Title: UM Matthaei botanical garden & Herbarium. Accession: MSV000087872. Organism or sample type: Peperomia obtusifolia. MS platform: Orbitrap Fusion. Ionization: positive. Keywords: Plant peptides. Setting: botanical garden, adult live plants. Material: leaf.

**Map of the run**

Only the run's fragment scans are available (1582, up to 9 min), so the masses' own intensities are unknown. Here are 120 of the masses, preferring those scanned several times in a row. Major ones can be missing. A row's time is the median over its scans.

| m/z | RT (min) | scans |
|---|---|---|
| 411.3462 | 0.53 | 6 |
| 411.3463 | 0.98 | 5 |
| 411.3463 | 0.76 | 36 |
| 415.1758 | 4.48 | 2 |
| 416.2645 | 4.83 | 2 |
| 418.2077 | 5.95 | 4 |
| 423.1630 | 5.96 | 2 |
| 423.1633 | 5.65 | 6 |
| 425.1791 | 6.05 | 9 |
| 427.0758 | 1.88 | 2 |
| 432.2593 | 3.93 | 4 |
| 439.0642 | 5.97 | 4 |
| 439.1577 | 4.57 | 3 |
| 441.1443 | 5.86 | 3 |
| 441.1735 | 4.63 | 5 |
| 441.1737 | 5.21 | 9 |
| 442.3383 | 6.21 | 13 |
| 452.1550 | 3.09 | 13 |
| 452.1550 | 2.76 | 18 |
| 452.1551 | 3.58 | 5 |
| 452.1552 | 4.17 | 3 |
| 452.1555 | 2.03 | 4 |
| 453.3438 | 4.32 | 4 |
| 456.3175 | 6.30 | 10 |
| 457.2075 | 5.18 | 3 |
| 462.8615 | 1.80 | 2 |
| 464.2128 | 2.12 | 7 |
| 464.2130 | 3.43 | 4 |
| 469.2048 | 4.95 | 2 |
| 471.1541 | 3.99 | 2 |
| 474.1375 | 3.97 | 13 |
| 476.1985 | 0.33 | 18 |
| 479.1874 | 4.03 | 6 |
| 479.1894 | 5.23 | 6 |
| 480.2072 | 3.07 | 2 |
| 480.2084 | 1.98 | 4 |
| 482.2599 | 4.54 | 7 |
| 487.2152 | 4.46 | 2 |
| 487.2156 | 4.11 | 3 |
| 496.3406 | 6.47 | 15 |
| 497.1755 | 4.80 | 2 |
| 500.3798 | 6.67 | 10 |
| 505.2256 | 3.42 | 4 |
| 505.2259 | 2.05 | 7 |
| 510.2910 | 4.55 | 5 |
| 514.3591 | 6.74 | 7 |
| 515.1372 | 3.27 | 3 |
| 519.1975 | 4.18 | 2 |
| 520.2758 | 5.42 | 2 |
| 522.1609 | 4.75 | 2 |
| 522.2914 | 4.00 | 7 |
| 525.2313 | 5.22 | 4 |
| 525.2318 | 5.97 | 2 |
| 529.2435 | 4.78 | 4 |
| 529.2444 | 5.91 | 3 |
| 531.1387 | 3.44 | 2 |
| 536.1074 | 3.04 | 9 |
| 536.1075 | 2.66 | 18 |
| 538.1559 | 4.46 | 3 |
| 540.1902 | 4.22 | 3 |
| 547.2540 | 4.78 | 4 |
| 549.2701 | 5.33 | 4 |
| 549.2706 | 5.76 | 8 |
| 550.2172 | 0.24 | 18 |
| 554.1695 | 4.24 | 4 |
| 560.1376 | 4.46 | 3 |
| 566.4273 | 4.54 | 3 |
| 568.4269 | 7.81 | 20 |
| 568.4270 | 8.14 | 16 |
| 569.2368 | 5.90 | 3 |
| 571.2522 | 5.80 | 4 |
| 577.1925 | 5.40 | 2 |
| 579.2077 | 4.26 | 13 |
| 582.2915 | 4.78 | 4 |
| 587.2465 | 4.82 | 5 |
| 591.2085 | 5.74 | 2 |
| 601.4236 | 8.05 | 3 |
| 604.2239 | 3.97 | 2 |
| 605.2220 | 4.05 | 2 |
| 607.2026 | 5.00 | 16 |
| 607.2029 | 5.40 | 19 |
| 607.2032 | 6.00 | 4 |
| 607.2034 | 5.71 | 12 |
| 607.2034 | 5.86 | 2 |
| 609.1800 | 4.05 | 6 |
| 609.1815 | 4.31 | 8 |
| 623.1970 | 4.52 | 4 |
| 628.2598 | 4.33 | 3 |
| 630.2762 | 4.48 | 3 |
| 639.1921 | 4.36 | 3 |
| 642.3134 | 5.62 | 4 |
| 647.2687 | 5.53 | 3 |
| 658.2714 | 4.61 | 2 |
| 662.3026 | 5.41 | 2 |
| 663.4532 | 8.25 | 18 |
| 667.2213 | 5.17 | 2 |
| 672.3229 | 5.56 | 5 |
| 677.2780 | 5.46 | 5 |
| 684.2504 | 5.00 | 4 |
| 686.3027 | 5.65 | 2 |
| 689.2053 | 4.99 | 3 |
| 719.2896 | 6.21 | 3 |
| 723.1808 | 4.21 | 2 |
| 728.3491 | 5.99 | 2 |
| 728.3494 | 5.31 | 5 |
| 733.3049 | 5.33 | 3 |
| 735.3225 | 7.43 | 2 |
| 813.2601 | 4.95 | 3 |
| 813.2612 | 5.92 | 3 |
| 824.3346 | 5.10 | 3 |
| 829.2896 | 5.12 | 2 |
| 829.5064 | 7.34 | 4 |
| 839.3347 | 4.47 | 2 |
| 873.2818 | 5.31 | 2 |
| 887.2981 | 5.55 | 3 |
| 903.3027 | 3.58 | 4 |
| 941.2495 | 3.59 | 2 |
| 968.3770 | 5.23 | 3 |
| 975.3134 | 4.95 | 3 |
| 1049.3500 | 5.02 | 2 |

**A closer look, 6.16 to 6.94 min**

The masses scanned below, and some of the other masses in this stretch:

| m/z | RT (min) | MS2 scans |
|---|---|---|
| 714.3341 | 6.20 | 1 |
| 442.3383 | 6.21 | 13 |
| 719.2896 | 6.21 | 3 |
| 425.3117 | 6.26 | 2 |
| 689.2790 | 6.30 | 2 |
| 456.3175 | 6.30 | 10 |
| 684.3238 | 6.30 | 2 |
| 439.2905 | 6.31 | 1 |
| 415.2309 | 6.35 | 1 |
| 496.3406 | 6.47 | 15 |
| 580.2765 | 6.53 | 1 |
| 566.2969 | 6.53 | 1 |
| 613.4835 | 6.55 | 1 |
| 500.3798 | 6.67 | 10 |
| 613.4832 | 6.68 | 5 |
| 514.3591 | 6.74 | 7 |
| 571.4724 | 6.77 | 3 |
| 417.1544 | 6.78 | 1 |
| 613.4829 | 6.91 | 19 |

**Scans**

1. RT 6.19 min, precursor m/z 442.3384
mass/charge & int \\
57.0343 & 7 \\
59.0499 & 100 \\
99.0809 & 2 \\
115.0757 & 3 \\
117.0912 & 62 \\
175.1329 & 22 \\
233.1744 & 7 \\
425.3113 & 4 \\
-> Likely PPG (7), CC(O)COC(C)COC(C)COC(C)COC(C)COC(C)COC(C)CO (C21H44O8, [M+NH4]+). Class: Organooxygen compounds.
Peak formulas, by exact mass:
57.0343: C3H5O+
59.0499: C3H7O+
117.0912: C6H13O2+
175.1329: C9H19O3+
233.1744: C12H25O4+
425.3113: C21H45O8+ (NH3 lost)
Candidates for C21H44O8 [M+NH4]+, with the chance of each:
PPG (7), CC(O)COC(C)COC(C)COC(C)COC(C)COC(C)COC(C)CO (0.86)
CC(O)COCC(C)OCC(C)OCC(C)OCC(C)OCC(C)OCC(C)O (0.03)
other (0.11)

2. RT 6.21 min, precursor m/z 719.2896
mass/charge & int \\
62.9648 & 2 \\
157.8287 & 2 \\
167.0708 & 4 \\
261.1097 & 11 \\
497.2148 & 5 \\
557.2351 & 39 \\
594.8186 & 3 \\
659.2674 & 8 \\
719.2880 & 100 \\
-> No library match. Candidate ion formulas, none certain: C29H52O18P+ 0.29; C34H48NaO15+ 0.10. Losses from the precursor: C2H4O2 to 659.2674, C6H10O5 to 557.2351. By mass alone: 167.0708 C9H11O3+.

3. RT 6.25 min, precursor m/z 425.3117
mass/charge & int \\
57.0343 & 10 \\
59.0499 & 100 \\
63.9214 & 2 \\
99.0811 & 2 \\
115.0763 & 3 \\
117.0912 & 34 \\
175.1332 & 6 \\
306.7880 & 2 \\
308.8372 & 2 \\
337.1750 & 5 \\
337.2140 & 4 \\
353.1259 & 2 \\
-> Elutes with scan 1, and the two masses fit one molecule, C21H44O8, as [M+NH4]+ there and [M+H]+ here. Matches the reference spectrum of PPG (7). Formula C21H44O8, ion [M+H]+, structure C(C)(CO)OCC(C)OCC(C)OCC(C)OCC(C)OCC(C)OCC(C)O.
Peak formulas, by exact mass:
57.0343: C3H5O+
59.0499: C3H7O+
99.0811: C6H11O+
115.0763: C6H11O2+
117.0912: C6H13O2+
175.1332: C9H19O3+

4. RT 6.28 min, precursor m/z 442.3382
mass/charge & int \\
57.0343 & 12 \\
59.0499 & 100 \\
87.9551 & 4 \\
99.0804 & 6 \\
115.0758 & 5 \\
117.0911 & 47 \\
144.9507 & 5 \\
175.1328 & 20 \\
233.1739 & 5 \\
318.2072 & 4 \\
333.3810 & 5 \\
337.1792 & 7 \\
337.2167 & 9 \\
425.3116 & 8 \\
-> Likely PPG (7), CC(O)COC(C)COC(C)COC(C)COC(C)COC(C)COC(C)CO (C21H44O8, [M+NH4]+). Class: Organooxygen compounds.
Peak formulas, by exact mass:
57.0343: C3H5O+
59.0499: C3H7O+
99.0804: C6H11O+
115.0758: C6H11O2+
117.0911: C6H13O2+
175.1328: C9H19O3+
233.1739: C12H25O4+
425.3116: C21H45O8+ (NH3 lost)
Candidates for C21H44O8 [M+NH4]+, with the chance of each:
PPG (7), CC(O)COC(C)COC(C)COC(C)COC(C)COC(C)COC(C)CO (0.85)
CC(O)COCC(C)OCC(C)OCC(C)OCC(C)OCC(C)OCC(C)O (0.03)
other (0.12)

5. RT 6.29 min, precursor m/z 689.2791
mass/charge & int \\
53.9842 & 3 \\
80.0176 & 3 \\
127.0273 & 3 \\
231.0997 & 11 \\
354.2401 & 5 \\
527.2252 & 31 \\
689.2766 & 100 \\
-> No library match. Formula: undetermined. Losses from the precursor: C6H10O5 to 527.2252.

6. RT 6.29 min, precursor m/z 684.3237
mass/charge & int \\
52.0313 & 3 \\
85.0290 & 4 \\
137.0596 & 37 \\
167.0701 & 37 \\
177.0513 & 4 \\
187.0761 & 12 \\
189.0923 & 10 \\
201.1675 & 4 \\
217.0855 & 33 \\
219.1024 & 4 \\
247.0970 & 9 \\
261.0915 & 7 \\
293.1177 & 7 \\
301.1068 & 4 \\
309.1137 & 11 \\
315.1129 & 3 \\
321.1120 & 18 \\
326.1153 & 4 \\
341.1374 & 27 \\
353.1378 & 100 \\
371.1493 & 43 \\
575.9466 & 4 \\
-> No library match. Candidate ion formulas, none certain: C33H50NO14+ 0.58. Top candidate: [M+NH4]+ of C33H46O14. If C33H50NO14+: assigned ions: 371.1493 C21H23O6+, 353.1378 C21H21O5+, 341.1374 C20H21O5+, 321.1120 C20H17O4+, 309.1137 C19H17O4+, 293.1177 C19H17O3+, 261.0915 C18H13O2+, 247.0970 C14H15O4+, 219.1024 C13H15O3+, 217.0855 C13H13O3+, 187.0761 C12H11O2+, 167.0701 C9H11O3+, 137.0596 C8H9O2+, 85.0290 C4H5O2+.

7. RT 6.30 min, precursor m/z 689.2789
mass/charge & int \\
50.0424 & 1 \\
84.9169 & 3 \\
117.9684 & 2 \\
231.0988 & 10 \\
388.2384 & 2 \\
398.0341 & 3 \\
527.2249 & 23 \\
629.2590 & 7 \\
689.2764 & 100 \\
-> Ion formula probably C33H46NaO14+.
Peak formulas, by exact mass:
231.0988: C12H16NaO3+
527.2249: C27H36NaO9+
689.2764: precursor

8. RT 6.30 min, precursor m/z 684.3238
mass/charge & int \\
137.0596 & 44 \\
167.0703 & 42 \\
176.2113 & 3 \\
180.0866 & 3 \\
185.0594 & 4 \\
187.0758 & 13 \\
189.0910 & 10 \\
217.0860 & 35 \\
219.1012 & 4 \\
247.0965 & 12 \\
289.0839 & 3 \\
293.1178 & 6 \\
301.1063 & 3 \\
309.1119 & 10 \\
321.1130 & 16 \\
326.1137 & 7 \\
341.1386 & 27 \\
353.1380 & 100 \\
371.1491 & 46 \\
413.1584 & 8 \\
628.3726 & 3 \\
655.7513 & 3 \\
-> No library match. Candidate ion formulas, none certain: C33H50NO14+ 0.61. Top candidate: [M+NH4]+ of C33H46O14. If C33H50NO14+: peaks explained: 371.1491 C21H23O6+, 353.1380 C21H21O5+, 341.1386 C20H21O5+, 321.1130 C20H17O4+, 309.1119 C19H17O4+, 293.1178 C19H17O3+, 247.0965 C14H15O4+, 217.0860 C13H13O3+, 189.0910 C12H13O2+, 187.0758 C12H11O2+, 185.0594 C12H9O2+, 167.0703 C9H11O3+, 137.0596 C8H9O2+.

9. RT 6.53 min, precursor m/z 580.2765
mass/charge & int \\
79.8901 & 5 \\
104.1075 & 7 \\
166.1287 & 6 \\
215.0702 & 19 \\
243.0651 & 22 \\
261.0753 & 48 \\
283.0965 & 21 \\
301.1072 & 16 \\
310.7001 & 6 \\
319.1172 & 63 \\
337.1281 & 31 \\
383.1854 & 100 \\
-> Likely formula C29H38O11 ([M+NH4]+, ion C29H42NO11+).
Peak formulas, by exact mass:
215.0702: C13H11O3+
243.0651: C14H11O4+
261.0753: C14H13O5+
283.0965: C17H15O4+
301.1072: C17H17O5+
319.1172: C17H19O6+
337.1281: C17H21O7+
383.1854: C23H27O5+

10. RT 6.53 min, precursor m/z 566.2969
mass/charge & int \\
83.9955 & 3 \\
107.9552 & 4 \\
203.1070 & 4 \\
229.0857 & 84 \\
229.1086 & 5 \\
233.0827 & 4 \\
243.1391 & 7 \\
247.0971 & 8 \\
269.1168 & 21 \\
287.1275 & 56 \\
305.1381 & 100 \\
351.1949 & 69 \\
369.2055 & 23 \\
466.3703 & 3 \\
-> Likely formula C29H40O10 ([M+NH4]+, ion C29H44NO10+).
Peak formulas, by exact mass:
229.0857: C14H13O3+
243.1391: C16H19O2+
247.0971: C14H15O4+
269.1168: C17H17O3+
287.1275: C17H19O4+
305.1381: C17H21O5+
369.2055: C23H29O4+

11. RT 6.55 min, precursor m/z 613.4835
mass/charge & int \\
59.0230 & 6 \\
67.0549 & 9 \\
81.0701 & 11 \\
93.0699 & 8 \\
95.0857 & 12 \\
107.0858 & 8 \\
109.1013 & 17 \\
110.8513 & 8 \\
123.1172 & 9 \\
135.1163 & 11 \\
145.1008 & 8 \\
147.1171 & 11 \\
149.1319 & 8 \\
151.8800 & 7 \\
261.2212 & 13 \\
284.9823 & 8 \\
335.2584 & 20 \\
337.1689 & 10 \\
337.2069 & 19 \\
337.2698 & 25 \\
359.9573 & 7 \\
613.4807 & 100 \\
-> Ion formula C39H65O5+; adduct and structure open.
Peak formulas, by exact mass:
67.0549: C5H7+
81.0701: C6H9+
93.0699: C7H9+
95.0857: C7H11+
107.0858: C8H11+
109.1013: C8H13+
123.1172: C9H15+
135.1163: C10H15+
145.1008: C11H13+
147.1171: C11H15+
149.1319: C11H17+
261.2212: C18H29O+
335.2584: C21H35O3+
613.4807: precursor

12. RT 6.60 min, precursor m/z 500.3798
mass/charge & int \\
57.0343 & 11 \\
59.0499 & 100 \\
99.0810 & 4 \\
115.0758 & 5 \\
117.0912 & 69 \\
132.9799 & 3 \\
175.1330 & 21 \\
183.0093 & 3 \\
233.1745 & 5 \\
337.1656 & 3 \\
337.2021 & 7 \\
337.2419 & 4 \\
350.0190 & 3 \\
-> Likely PPG (8), CC(O)COC(C)COC(C)COC(C)COC(C)COC(C)COC(C)COC(C)CO (C24H50O9, [M+NH4]+).
Peak formulas, by exact mass:
57.0343: C3H5O+
59.0499: C3H7O+
115.0758: C6H11O2+
117.0912: C6H13O2+
175.1330: C9H19O3+
233.1745: C12H25O4+
Candidates for C24H50O9 [M+NH4]+, with the chance of each:
PPG (8), CC(O)COC(C)COC(C)COC(C)COC(C)COC(C)COC(C)COC(C)CO (0.72)
CC(O)COC(C)COC(C)COC(C)COCC(C)OCC(C)OCC(C)OCC(C)O (0.06)
other (0.22)

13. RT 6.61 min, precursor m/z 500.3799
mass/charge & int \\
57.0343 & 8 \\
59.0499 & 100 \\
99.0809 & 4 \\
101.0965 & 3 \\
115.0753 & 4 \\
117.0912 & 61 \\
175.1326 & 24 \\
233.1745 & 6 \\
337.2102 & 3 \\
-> Likely PPG (8), CC(O)COC(C)COC(C)COC(C)COC(C)COC(C)COC(C)COC(C)CO (C24H50O9, [M+NH4]+).
Peak formulas, by exact mass:
57.0343: C3H5O+
59.0499: C3H7O+
115.0753: C6H11O2+
117.0912: C6H13O2+
175.1326: C9H19O3+
233.1745: C12H25O4+
Candidates for C24H50O9 [M+NH4]+, with the chance of each:
PPG (8), CC(O)COC(C)COC(C)COC(C)COC(C)COC(C)COC(C)COC(C)CO (0.72)
CC(O)COC(C)COC(C)COC(C)COCC(C)OCC(C)OCC(C)OCC(C)O (0.06)
other (0.22)

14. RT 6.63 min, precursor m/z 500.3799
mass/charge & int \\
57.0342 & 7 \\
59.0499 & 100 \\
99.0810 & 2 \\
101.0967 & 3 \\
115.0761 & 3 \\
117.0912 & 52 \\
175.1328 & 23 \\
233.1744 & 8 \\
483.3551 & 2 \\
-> Likely PPG (8), CC(O)COC(C)COC(C)COC(C)COC(C)COC(C)COC(C)COC(C)CO (C24H50O9, [M+NH4]+).
Peak formulas, by exact mass:
57.0342: C3H5O+
59.0499: C3H7O+
117.0912: C6H13O2+
175.1328: C9H19O3+
233.1744: C12H25O4+
Candidates for C24H50O9 [M+NH4]+, with the chance of each:
PPG (8), CC(O)COC(C)COC(C)COC(C)COC(C)COC(C)COC(C)COC(C)CO (0.72)
CC(O)COC(C)COC(C)COC(C)COCC(C)OCC(C)OCC(C)OCC(C)O (0.06)
other (0.22)

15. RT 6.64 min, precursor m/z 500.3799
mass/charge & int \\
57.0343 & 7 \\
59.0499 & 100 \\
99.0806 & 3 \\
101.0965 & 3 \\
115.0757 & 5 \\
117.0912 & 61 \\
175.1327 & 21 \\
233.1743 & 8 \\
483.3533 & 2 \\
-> Likely PPG (8), CC(O)COC(C)COC(C)COC(C)COC(C)COC(C)COC(C)COC(C)CO (C24H50O9, [M+NH4]+).
Peak formulas, by exact mass:
57.0343: C3H5O+
59.0499: C3H7O+
115.0757: C6H11O2+
117.0912: C6H13O2+
175.1327: C9H19O3+
233.1743: C12H25O4+
Candidates for C24H50O9 [M+NH4]+, with the chance of each:
PPG (8), CC(O)COC(C)COC(C)COC(C)COC(C)COC(C)COC(C)COC(C)CO (0.72)
CC(O)COC(C)COC(C)COC(C)COCC(C)OCC(C)OCC(C)OCC(C)O (0.06)
other (0.22)

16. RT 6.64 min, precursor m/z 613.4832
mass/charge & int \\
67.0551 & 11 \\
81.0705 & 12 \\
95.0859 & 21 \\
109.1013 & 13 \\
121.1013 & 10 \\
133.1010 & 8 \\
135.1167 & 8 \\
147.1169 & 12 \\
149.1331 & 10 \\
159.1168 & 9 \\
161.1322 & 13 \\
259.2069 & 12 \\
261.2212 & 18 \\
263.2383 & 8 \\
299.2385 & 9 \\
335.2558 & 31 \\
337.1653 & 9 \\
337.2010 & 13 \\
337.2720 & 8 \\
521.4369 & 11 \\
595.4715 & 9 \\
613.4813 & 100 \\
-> Ion formula C39H65O5+; adduct and structure open.
Peak formulas, by exact mass:
67.0551: C5H7+
81.0705: C6H9+
95.0859: C7H11+
109.1013: C8H13+
121.1013: C9H13+
133.1010: C10H13+
135.1167: C10H15+
147.1169: C11H15+
149.1331: C11H17+
159.1168: C12H15+
161.1322: C12H17+
259.2069: C18H27O+
261.2212: C18H29O+
263.2383: C18H31O+
299.2385: C21H31O+
337.2010: C19H29O5+
337.2720: C21H37O3+
521.4369: C36H57O2+ (C3H8O3 lost)
595.4715: C39H63O4+ (H2O lost)
613.4813: precursor

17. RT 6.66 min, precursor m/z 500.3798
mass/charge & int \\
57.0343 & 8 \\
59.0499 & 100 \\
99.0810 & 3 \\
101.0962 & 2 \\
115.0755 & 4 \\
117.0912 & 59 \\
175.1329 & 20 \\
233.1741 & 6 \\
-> Likely PPG (8), CC(O)COC(C)COC(C)COC(C)COC(C)COC(C)COC(C)COC(C)CO (C24H50O9, [M+NH4]+).
Peak formulas, by exact mass:
57.0343: C3H5O+
59.0499: C3H7O+
115.0755: C6H11O2+
117.0912: C6H13O2+
175.1329: C9H19O3+
233.1741: C12H25O4+
Candidates for C24H50O9 [M+NH4]+, with the chance of each:
PPG (8), CC(O)COC(C)COC(C)COC(C)COC(C)COC(C)COC(C)COC(C)CO (0.72)
CC(O)COC(C)COC(C)COC(C)COCC(C)OCC(C)OCC(C)OCC(C)O (0.06)
other (0.22)

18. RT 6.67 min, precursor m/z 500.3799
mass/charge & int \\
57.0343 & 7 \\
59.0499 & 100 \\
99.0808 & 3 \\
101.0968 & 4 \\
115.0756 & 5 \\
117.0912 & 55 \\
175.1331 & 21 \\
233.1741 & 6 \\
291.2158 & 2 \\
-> Likely PPG (8), CC(O)COC(C)COC(C)COC(C)COC(C)COC(C)COC(C)COC(C)CO (C24H50O9, [M+NH4]+).
Peak formulas, by exact mass:
57.0343: C3H5O+
59.0499: C3H7O+
115.0756: C6H11O2+
117.0912: C6H13O2+
175.1331: C9H19O3+
233.1741: C12H25O4+
Candidates for C24H50O9 [M+NH4]+, with the chance of each:
PPG (8), CC(O)COC(C)COC(C)COC(C)COC(C)COC(C)COC(C)COC(C)CO (0.72)
CC(O)COC(C)COC(C)COC(C)COCC(C)OCC(C)OCC(C)OCC(C)O (0.06)
other (0.22)

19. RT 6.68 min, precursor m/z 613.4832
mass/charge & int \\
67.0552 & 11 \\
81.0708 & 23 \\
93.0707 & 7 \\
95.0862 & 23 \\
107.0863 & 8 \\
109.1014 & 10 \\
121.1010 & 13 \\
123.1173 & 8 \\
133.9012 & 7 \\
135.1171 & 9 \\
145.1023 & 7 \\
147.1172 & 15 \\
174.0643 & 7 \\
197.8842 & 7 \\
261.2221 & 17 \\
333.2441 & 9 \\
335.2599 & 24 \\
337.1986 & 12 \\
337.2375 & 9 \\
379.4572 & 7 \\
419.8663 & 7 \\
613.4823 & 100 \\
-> Ion formula probably C39H65O5+.
Peak formulas, by exact mass:
81.0708: C6H9+
93.0707: C7H9+
95.0862: C7H11+
107.0863: C8H11+
109.1014: C8H13+
121.1010: C9H13+
123.1173: C9H15+
135.1171: C10H15+
147.1172: C11H15+
261.2221: C18H29O+
333.2441: C21H33O3+
337.2375: C20H33O4+
613.4823: precursor

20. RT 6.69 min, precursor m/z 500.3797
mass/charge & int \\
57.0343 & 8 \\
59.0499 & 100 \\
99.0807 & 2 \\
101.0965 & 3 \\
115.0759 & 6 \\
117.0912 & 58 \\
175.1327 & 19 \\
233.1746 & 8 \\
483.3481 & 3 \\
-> Likely PPG (8), CC(O)COC(C)COC(C)COC(C)COC(C)COC(C)COC(C)COC(C)CO (C24H50O9, [M+NH4]+).
Peak formulas, by exact mass:
57.0343: C3H5O+
59.0499: C3H7O+
115.0759: C6H11O2+
117.0912: C6H13O2+
175.1327: C9H19O3+
233.1746: C12H25O4+
Candidates for C24H50O9 [M+NH4]+, with the chance of each:
PPG (8), CC(O)COC(C)COC(C)COC(C)COC(C)COC(C)COC(C)COC(C)CO (0.72)
CC(O)COC(C)COC(C)COC(C)COCC(C)OCC(C)OCC(C)OCC(C)O (0.06)
other (0.22)

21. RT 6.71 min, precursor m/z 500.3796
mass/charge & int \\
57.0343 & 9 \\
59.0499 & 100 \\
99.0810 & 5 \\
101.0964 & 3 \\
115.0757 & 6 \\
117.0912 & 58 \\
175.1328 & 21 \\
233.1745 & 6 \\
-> Likely PPG (8), CC(O)COC(C)COC(C)COC(C)COC(C)COC(C)COC(C)COC(C)CO (C24H50O9, [M+NH4]+).
Peak formulas, by exact mass:
57.0343: C3H5O+
59.0499: C3H7O+
99.0810: C6H11O+
115.0757: C6H11O2+
117.0912: C6H13O2+
175.1328: C9H19O3+
233.1745: C12H25O4+
Candidates for C24H50O9 [M+NH4]+, with the chance of each:
PPG (8), CC(O)COC(C)COC(C)COC(C)COC(C)COC(C)COC(C)COC(C)CO (0.72)
CC(O)COC(C)COC(C)COC(C)COCC(C)OCC(C)OCC(C)OCC(C)O (0.06)
other (0.22)

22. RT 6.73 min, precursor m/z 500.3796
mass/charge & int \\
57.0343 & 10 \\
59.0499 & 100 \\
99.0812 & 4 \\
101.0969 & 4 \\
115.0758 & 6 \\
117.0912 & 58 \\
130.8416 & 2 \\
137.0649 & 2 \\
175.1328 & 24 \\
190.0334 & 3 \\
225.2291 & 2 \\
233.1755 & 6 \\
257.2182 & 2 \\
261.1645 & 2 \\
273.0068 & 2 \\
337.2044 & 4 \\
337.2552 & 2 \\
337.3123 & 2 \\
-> Likely PPG (8), CC(O)COC(C)COC(C)COC(C)COC(C)COC(C)COC(C)COC(C)CO (C24H50O9, [M+NH4]+).
Peak formulas, by exact mass:
57.0343: C3H5O+
59.0499: C3H7O+
99.0812: C6H11O+
101.0969: C6H13O+
115.0758: C6H11O2+
117.0912: C6H13O2+
175.1328: C9H19O3+
233.1755: C12H25O4+
Candidates for C24H50O9 [M+NH4]+, with the chance of each:
PPG (8), CC(O)COC(C)COC(C)COC(C)COC(C)COC(C)COC(C)COC(C)CO (0.72)
CC(O)COC(C)COC(C)COC(C)COCC(C)OCC(C)OCC(C)OCC(C)O (0.06)
other (0.22)

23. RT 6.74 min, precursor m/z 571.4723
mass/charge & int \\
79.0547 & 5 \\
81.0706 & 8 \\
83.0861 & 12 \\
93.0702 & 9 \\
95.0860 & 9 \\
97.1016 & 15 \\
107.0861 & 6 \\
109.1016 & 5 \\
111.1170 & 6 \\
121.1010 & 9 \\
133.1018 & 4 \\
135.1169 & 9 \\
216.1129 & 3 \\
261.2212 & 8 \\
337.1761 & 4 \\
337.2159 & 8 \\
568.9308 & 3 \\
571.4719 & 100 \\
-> Ion formula probably C37H63O4+.
Peak formulas, by exact mass:
79.0547: C6H7+
81.0706: C6H9+
83.0861: C6H11+
93.0702: C7H9+
95.0860: C7H11+
97.1016: C7H13+
107.0861: C8H11+
109.1016: C8H13+
111.1170: C8H15+
121.1010: C9H13+
133.1018: C10H13+
135.1169: C10H15+
261.2212: C18H29O+
571.4719: precursor

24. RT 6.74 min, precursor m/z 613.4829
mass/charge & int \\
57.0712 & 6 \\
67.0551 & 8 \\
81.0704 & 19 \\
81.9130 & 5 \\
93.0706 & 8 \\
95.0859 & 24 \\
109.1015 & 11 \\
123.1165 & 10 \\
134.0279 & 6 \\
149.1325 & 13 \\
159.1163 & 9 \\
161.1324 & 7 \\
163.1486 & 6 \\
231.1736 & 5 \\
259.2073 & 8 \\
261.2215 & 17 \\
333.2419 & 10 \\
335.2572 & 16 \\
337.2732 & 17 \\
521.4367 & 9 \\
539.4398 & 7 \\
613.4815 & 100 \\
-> Ion formula probably C39H65O5+.
Peak formulas, by exact mass:
67.0551: C5H7+
81.0704: C6H9+
93.0706: C7H9+
95.0859: C7H11+
109.1015: C8H13+
123.1165: C9H15+
149.1325: C11H17+
159.1163: C12H15+
161.1324: C12H17+
163.1486: C12H19+
231.1736: C16H23O+
261.2215: C18H29O+
333.2419: C21H33O3+
335.2572: C21H35O3+
337.2732: C21H37O3+
521.4367: C36H57O2+ (C3H8O3 lost)
613.4815: precursor

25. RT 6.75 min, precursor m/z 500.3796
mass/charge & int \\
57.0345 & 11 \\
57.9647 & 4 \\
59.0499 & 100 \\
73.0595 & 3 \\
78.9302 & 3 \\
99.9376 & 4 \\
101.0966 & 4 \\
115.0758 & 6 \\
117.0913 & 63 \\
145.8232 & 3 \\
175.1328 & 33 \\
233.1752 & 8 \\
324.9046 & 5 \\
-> Likely PPG (8), CC(O)COC(C)COC(C)COC(C)COC(C)COC(C)COC(C)COC(C)CO (C24H50O9, [M+NH4]+).
Peak formulas, by exact mass:
57.0345: C3H5O+
59.0499: C3H7O+
101.0966: C6H13O+
115.0758: C6H11O2+
117.0913: C6H13O2+
175.1328: C9H19O3+
233.1752: C12H25O4+
Candidates for C24H50O9 [M+NH4]+, with the chance of each:
PPG (8), CC(O)COC(C)COC(C)COC(C)COC(C)COC(C)COC(C)COC(C)CO (0.72)
CC(O)COC(C)COC(C)COC(C)COCC(C)OCC(C)OCC(C)OCC(C)O (0.06)
other (0.22)

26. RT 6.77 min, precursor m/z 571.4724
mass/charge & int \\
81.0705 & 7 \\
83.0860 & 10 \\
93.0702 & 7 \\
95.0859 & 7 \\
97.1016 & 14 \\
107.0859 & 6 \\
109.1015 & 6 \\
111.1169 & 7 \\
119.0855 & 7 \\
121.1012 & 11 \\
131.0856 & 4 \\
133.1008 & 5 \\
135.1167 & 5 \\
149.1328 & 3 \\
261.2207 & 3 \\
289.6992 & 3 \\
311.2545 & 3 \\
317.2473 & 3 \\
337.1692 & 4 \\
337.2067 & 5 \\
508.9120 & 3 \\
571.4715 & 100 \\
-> Ion formula probably C37H63O4+.
Peak formulas, by exact mass:
81.0705: C6H9+
83.0860: C6H11+
93.0702: C7H9+
95.0859: C7H11+
97.1016: C7H13+
107.0859: C8H11+
109.1015: C8H13+
111.1169: C8H15+
119.0855: C9H11+
121.1012: C9H13+
131.0856: C10H11+
133.1008: C10H13+
135.1167: C10H15+
149.1328: C11H17+
261.2207: C18H29O+
317.2473: C21H33O2+
571.4715: precursor

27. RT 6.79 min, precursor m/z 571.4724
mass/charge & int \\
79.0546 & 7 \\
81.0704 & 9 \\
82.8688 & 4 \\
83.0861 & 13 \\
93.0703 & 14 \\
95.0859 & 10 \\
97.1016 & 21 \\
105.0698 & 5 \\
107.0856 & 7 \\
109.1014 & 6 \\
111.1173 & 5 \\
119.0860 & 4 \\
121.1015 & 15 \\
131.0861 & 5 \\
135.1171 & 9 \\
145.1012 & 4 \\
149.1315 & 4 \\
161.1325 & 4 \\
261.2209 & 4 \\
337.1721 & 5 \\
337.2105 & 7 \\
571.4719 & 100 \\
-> Ion formula probably C37H63O4+.
Peak formulas, by exact mass:
79.0546: C6H7+
81.0704: C6H9+
83.0861: C6H11+
93.0703: C7H9+
95.0859: C7H11+
97.1016: C7H13+
105.0698: C8H9+
107.0856: C8H11+
109.1014: C8H13+
111.1173: C8H15+
119.0860: C9H11+
121.1015: C9H13+
131.0861: C10H11+
135.1171: C10H15+
145.1012: C11H13+
149.1315: C11H17+
161.1325: C12H17+
261.2209: C18H29O+
571.4719: precursor

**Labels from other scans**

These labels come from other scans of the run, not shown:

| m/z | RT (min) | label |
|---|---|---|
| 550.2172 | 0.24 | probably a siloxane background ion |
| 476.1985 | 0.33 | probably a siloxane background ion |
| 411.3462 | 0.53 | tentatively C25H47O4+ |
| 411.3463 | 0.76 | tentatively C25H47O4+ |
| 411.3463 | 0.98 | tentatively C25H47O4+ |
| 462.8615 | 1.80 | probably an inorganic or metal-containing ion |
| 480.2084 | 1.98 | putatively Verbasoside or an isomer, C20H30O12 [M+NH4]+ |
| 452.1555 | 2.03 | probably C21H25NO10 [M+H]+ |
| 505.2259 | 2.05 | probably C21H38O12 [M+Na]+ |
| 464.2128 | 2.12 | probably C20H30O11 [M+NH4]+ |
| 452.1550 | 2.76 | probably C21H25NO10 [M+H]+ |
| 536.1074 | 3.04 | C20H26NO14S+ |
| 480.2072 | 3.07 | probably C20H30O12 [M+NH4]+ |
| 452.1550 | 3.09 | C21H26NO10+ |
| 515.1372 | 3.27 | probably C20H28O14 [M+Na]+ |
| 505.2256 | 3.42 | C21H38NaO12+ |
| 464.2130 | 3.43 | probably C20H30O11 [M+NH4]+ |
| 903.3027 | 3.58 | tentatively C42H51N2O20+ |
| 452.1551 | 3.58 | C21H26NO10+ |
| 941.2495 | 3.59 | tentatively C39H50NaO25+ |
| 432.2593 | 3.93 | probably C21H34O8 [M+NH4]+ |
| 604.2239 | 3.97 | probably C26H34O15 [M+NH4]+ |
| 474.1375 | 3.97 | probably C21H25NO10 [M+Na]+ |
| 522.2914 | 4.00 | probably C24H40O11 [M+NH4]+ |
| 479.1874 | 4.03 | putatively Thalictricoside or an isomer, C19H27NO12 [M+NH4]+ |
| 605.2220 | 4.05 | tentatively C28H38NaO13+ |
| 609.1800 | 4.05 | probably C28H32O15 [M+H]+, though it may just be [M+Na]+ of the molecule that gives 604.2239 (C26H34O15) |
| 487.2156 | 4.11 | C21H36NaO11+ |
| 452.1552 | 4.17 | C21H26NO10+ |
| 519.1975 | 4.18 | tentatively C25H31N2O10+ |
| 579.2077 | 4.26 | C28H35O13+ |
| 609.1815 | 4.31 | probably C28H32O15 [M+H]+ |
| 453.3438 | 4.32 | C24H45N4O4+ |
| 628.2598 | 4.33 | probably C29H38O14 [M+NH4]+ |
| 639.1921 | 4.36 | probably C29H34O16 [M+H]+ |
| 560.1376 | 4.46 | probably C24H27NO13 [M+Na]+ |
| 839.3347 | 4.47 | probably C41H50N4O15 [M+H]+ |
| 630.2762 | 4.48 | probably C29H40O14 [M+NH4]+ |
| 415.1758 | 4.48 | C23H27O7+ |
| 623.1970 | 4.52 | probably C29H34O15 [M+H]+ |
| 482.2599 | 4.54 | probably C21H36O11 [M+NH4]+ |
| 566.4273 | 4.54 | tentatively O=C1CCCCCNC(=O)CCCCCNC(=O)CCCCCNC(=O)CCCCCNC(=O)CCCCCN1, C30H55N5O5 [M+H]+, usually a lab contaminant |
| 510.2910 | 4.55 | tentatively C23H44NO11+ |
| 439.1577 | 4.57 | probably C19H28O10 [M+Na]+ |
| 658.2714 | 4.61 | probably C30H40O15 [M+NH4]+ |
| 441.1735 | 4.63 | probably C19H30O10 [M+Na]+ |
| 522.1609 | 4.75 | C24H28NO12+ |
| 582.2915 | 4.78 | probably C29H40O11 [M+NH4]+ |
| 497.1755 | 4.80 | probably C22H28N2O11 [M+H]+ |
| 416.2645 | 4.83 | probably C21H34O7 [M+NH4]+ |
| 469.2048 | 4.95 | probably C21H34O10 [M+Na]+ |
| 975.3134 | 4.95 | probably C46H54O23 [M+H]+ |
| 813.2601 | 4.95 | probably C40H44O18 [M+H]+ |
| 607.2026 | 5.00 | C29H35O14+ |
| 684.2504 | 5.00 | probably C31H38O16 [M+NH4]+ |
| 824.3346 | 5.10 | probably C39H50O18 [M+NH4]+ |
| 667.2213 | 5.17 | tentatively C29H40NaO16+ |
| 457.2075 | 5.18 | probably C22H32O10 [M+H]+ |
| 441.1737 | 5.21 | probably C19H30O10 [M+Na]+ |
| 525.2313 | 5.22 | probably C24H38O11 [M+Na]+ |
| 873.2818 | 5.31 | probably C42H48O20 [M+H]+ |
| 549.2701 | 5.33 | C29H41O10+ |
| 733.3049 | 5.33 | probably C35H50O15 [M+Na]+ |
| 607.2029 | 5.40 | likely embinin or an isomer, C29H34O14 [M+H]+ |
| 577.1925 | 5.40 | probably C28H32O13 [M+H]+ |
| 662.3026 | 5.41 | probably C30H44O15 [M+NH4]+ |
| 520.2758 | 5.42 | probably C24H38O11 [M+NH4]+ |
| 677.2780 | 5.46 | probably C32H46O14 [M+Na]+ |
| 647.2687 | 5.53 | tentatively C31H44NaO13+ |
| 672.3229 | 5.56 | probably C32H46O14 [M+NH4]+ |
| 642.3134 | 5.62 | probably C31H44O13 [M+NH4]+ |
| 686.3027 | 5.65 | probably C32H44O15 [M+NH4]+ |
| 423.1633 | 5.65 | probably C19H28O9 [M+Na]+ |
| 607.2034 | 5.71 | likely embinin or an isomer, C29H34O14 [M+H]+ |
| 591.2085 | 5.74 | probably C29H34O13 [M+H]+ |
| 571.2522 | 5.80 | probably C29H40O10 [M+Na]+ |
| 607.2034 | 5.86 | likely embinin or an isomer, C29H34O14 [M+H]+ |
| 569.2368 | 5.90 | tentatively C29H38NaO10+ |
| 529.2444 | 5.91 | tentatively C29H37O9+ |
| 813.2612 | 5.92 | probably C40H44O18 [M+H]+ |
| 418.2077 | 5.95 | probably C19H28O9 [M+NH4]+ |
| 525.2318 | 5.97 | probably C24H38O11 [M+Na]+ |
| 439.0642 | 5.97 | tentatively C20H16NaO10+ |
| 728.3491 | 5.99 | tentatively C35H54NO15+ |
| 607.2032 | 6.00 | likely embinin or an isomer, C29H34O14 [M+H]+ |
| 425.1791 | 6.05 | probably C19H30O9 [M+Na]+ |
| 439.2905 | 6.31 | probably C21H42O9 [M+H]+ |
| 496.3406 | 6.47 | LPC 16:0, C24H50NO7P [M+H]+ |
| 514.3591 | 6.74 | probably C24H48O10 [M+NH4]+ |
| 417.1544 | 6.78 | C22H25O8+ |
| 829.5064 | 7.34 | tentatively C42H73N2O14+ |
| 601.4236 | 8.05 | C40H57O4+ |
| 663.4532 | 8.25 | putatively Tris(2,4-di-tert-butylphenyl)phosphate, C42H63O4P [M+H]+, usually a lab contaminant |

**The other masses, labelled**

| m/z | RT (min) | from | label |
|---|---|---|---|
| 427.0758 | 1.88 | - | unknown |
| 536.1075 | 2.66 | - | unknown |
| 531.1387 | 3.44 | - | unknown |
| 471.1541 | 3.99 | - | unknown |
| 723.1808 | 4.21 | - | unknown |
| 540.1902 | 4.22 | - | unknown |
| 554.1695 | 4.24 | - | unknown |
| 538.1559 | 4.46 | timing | probably [M+H]+ of the molecule that gives 560.1376 (C24H27NO13) |
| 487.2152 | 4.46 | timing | probably [M+Na]+ of the molecule that gives 482.2599 (C21H36O11) |
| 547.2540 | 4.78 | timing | probably [M+H-H2O]+ of the molecule that gives 582.2915 (C29H40O11) |
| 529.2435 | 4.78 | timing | probably [M+H-2H2O]+ of the molecule that gives 582.2915 (C29H40O11) |
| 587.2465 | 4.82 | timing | probably [M+Na]+ of the molecule that gives 582.2915 (C29H40O11) |
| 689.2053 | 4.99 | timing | probably [M+Na]+ of the molecule that gives 684.2504 (C31H38O16) |
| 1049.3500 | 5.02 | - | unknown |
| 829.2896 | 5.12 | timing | probably [M+Na]+ of the molecule that gives 824.3346 (C39H50O18) |
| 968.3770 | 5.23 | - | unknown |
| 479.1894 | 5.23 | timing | probably [M+Na]+ of the molecule that gives 457.2075 (C22H32O10) |
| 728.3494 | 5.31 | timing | probably [M+NH4]+ of the molecule that gives 733.3049 (C35H50O15) |
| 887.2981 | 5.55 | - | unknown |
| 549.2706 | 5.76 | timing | probably [M+H]+ of the molecule that gives 571.2522 (C29H40O10) |
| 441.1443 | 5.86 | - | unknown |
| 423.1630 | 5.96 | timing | probably [M+Na]+ of the molecule that gives 418.2077 (C19H28O9) |
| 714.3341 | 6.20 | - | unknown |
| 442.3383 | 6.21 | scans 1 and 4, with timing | probably [M+NH4]+ of the molecule that gives 425.3117 (putatively PPG (7)), usually a lab contaminant |
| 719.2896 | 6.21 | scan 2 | unknown |
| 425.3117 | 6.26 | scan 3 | putatively PPG (7), C21H44O8 [M+H]+, usually a lab contaminant |
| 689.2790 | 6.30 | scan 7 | tentatively C33H46NaO14+ |
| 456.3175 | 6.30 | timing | probably [M+NH4]+ of the molecule that gives 439.2905 (C21H42O9) |
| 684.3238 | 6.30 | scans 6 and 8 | unknown |
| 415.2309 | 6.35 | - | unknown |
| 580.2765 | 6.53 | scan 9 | probably C29H38O11 [M+NH4]+ |
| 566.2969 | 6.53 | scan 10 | probably C29H40O10 [M+NH4]+ |
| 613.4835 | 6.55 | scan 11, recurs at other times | C39H65O5+ (perhaps background, or a peak's tail) |
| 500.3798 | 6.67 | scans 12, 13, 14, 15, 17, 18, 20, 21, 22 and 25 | likely PPG (8), C24H50O9 [M+NH4]+, usually a lab contaminant |
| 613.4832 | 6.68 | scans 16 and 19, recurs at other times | C39H65O5+ (perhaps background, or a peak's tail) |
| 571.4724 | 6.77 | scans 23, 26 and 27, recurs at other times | tentatively C37H63O4+ (perhaps background, or a peak's tail) |
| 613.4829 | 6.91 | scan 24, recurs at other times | tentatively C39H65O5+ (perhaps background, or a peak's tail) |
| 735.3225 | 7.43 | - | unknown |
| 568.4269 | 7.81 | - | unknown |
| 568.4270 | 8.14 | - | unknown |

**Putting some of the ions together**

- At 4.46 min, 2 masses probably come from one molecule, C24H27NO13: 560.1376 [M+Na]+ and 538.1559 [M+H]+.
- At 4.54 min, 2 masses probably come from one molecule, C21H36O11: 482.2599 [M+NH4]+ and 487.2152 [M+Na]+.
- At 4.78 min, 4 masses probably come from one molecule, C29H40O11: 582.2915 [M+NH4]+, 587.2465 [M+Na]+, 547.2540 [M+H-H2O]+ and 529.2435 [M+H-2H2O]+.
- At 5.00 min, 2 masses probably come from one molecule, C31H38O16: 684.2504 [M+NH4]+ and 689.2053 [M+Na]+.
- At 5.10 min, 2 masses probably come from one molecule, C39H50O18: 824.3346 [M+NH4]+ and 829.2896 [M+Na]+.
- At 5.18 min, 2 masses probably come from one molecule, C22H32O10: 457.2075 [M+H]+ and 479.1894 [M+Na]+.
- At 5.33 min, 2 masses probably come from one molecule, C35H50O15: 733.3049 [M+Na]+ and 728.3494 [M+NH4]+.
- At 5.80 min, 2 masses probably come from one molecule, C29H40O10: 571.2522 [M+Na]+ and 549.2706 [M+H]+.
- At 5.95 min, 2 masses probably come from one molecule, C19H28O9: 418.2077 [M+NH4]+ and 423.1630 [M+Na]+.
- At 6.26 min, 2 masses probably come from one molecule, putatively PPG (7) (C21H44O8), usually a lab contaminant: 425.3117 [M+H]+ and 442.3383 [M+NH4]+.
- At 6.31 min, 2 masses probably come from one molecule, C21H42O9: 439.2905 [M+H]+ and 456.3175 [M+NH4]+.